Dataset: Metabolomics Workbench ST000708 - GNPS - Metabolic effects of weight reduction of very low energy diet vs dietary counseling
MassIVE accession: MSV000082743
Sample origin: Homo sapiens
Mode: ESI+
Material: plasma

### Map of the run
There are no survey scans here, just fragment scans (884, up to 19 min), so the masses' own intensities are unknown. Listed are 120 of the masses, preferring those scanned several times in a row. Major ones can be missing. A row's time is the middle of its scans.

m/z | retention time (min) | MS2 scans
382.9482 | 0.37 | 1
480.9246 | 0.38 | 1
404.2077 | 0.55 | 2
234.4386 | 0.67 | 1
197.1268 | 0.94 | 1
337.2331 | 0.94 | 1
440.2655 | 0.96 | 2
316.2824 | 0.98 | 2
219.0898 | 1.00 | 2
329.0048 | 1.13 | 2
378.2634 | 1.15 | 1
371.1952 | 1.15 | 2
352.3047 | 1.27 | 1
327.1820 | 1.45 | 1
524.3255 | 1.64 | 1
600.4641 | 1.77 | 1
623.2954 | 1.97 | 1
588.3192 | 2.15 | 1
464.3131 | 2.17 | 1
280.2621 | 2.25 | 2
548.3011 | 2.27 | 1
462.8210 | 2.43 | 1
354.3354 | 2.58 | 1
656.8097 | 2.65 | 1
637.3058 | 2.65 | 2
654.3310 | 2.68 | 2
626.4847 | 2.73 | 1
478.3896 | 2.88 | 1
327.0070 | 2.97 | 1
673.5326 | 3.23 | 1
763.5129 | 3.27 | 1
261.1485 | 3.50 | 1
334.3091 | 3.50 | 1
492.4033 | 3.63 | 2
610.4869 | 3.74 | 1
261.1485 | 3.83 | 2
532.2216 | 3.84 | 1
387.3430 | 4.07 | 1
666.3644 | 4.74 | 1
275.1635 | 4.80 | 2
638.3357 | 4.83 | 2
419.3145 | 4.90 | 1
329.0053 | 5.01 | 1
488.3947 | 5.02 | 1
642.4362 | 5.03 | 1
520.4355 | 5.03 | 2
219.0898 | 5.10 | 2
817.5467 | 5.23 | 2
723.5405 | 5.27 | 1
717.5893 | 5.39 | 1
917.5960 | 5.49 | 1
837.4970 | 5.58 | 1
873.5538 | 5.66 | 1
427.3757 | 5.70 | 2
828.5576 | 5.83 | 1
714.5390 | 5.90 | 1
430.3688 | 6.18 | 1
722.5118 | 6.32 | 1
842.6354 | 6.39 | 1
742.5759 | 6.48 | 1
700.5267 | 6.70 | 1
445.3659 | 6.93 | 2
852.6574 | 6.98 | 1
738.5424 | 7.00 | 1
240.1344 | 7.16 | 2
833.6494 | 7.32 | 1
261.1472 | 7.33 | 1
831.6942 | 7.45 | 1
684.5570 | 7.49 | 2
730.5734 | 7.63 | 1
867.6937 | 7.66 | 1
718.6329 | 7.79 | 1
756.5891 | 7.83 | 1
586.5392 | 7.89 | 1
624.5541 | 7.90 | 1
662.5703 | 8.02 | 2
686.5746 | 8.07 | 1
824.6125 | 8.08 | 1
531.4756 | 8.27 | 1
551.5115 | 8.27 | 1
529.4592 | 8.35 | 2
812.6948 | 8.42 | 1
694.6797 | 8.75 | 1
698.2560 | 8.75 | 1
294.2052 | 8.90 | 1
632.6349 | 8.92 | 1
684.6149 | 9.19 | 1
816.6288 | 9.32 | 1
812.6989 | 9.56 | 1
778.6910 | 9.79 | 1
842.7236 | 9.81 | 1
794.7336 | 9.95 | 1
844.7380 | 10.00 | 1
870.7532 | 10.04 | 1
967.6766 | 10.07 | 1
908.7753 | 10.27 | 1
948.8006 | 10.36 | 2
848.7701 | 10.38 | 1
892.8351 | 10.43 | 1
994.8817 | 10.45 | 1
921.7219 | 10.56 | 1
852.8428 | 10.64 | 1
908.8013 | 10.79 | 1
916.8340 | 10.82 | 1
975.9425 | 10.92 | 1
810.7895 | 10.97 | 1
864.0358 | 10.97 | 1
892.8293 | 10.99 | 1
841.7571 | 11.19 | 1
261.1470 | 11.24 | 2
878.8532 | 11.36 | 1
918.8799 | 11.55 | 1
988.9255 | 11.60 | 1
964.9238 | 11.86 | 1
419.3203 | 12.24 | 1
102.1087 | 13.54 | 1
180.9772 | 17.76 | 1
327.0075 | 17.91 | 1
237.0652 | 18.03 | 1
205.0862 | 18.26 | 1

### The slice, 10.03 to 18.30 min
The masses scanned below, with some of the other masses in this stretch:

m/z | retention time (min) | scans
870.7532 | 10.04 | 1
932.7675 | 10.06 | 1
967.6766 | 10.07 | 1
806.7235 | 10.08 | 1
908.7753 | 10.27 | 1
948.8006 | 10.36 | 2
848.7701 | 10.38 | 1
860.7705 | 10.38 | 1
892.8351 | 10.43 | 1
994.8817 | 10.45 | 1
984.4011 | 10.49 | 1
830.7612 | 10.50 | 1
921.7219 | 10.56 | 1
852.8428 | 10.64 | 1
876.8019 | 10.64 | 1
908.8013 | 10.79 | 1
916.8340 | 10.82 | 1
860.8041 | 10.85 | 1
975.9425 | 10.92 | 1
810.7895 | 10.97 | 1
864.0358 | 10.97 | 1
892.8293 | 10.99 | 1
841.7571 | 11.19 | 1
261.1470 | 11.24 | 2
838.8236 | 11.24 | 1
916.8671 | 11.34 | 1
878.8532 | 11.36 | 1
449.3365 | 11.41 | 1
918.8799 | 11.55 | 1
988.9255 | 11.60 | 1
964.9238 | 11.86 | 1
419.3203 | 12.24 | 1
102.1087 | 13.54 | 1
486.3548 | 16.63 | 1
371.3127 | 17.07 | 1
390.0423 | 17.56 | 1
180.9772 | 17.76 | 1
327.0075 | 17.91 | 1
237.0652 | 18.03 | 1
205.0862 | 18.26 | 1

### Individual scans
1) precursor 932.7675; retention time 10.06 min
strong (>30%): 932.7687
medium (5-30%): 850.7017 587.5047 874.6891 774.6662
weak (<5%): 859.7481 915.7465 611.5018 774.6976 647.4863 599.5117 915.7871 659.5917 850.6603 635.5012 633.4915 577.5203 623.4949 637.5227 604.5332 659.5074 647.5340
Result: Ion formula C60H102NO6+; adduct and structure open. Class: Glycerolipids.
Peaks:
  577.5203 C37H69O4+
  587.5047 C38H67O4+
  604.5332 C38H70NO4+
  611.5018 C40H67O4+
  635.5012 C42H67O4+
  637.5227 C42H69O4+
  774.6976 C49H92NO5+
  850.7017 C55H94O6+•
  874.6891 C56H92NO6+ (loss of C4H10)
  915.7465 C60H99O6+ (loss of NH3)
  932.7687 C60H102NO6+ (precursor)

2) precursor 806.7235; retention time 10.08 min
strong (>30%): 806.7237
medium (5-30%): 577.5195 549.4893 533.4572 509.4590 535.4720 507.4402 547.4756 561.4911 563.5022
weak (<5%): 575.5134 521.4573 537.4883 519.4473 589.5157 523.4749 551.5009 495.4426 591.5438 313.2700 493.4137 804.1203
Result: Ion formula C50H96NO6+; adduct and structure open. Class: Glycerolipids.
Peaks:
  495.4426 C31H59O4+
  507.4402 C32H59O4+
  509.4590 C32H61O4+
  521.4573 C33H61O4+
  523.4749 C33H63O4+
  533.4572 C34H61O4+
  535.4720 C34H63O4+
  537.4883 C34H65O4+
  549.4893 C35H65O4+
  551.5009 C35H67O4+
  563.5022 C36H67O4+
  577.5195 C37H69O4+
  589.5157 C38H69O4+
  806.7237 C50H96NO6+ (precursor)

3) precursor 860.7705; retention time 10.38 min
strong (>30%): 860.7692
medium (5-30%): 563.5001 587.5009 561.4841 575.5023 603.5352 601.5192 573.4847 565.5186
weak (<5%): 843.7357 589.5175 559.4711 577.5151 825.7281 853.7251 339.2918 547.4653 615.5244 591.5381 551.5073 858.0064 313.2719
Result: Ion formula C54H102NO6+; adduct and structure open. Class: Glycerolipids.
Peaks:
  559.4711 C36H63O4+
  565.5186 C36H69O4+
  573.4847 C37H65O4+
  575.5023 C37H67O4+
  587.5009 C38H67O4+
  589.5175 C38H69O4+
  591.5381 C38H71O4+
  601.5192 C39H69O4+
  603.5352 C39H71O4+
  860.7692 C54H102NO6+ (precursor)

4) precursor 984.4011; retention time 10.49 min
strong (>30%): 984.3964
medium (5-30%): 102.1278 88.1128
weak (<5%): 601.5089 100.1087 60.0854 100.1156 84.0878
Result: Low-mass fragments fit 102.1278 C6H16N+, 88.1128 C5H14N+.

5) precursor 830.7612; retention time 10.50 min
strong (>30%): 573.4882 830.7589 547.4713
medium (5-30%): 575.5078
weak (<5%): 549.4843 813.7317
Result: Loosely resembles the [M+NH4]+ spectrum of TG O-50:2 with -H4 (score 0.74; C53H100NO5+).

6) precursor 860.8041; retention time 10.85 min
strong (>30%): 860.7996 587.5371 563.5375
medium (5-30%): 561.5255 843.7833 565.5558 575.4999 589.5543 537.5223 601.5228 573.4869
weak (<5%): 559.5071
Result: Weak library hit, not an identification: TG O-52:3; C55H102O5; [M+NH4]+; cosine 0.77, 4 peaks.

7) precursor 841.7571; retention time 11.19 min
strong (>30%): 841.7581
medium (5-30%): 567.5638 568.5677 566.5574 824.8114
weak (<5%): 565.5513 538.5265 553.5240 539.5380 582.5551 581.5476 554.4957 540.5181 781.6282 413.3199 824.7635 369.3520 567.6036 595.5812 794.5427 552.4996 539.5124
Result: Ion formula C53H102NaO5+; adduct and structure open. Another ion of the same compound would help confirm this.

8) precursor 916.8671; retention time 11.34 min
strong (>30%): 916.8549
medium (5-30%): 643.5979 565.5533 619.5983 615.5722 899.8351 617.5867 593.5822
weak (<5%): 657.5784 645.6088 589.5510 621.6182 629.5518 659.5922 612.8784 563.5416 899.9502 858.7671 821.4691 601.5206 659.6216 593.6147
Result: Best ion formula, uncertain: C59H114NO5+. A better scan would help confirm this.

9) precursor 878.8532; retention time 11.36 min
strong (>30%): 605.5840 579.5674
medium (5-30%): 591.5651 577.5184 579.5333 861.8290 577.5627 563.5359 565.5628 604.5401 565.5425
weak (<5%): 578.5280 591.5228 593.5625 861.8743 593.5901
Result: Ion C56H112NO5+, likely [M+NH4]+ of C56H108O5; structure open.
Peaks:
  579.5333 C37H71O4+
  605.5840 C40H77O3+
  861.8290 C56H109O5+ (loss of NH3)

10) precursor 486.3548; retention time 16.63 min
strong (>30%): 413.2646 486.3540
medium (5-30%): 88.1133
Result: Best ion formula, uncertain: C28H49NNaO4+. Another ion of the same compound would help confirm this.
Peaks:
  413.2646 C24H38NaO4+ (loss of C4H11N)
  486.3540 C28H49NNaO4+ (precursor)

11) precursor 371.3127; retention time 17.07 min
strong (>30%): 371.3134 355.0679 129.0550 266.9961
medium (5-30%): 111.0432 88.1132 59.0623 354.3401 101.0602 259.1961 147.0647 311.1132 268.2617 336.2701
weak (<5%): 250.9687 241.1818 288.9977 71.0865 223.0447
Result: Ion C22H43O4+, likely [M+H]+ of C22H42O4; structure open.

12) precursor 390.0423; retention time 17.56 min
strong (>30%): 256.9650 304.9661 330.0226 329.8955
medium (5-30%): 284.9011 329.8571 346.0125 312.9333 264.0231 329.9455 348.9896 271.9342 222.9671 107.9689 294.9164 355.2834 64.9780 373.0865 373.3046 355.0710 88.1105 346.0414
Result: Reads as inorganic or metal-containing ion.

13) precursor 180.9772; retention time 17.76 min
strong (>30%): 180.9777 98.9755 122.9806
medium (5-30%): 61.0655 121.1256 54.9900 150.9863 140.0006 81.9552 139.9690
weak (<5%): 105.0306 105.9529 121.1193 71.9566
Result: Reads as inorganic or metal-containing ion.

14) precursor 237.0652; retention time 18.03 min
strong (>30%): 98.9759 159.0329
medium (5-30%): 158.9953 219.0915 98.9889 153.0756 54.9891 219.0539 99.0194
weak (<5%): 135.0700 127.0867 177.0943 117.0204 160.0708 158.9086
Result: Reads as metal adduct ion.

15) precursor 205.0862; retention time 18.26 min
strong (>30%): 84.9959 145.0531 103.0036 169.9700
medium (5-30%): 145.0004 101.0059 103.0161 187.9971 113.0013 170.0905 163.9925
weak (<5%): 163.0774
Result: Likely calcium adduct ion: CaC6H17N2O3+. A better scan would help confirm this.

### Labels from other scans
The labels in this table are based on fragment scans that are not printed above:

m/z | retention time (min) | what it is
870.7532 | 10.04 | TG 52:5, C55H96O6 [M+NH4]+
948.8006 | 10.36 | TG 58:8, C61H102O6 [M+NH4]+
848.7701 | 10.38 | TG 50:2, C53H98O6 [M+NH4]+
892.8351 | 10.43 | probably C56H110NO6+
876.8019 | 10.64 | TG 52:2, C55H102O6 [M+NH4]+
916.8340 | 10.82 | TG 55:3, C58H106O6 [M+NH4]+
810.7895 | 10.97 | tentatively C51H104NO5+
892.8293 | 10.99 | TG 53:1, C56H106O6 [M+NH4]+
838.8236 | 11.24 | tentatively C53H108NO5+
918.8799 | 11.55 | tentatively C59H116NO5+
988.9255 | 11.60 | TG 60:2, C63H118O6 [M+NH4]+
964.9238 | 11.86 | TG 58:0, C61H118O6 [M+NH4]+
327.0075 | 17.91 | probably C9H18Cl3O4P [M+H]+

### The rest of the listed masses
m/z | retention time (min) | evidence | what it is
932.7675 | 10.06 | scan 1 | C60H102NO6+
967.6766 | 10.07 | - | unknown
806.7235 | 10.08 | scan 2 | C50H96NO6+
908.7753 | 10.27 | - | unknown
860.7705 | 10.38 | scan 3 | C54H102NO6+
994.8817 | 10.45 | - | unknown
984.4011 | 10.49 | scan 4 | unknown
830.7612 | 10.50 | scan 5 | unknown
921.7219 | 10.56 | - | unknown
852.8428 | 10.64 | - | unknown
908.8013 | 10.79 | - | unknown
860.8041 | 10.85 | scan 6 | unknown
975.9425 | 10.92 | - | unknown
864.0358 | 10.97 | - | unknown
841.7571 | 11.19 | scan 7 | probably C53H102NaO5+
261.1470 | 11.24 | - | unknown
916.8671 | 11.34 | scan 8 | tentatively C59H114NO5+
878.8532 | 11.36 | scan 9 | probably C56H108O5 [M+NH4]+
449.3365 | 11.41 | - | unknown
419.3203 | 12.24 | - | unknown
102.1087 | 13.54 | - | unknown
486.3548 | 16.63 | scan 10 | tentatively C28H49NNaO4+
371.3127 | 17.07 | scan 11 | probably C22H42O4 [M+H]+
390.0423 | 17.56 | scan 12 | probably an inorganic or metal-containing ion
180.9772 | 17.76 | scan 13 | probably an inorganic or metal-containing ion
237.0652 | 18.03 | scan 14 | probably a metal adduct ion
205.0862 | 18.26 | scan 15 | probably a calcium adduct ion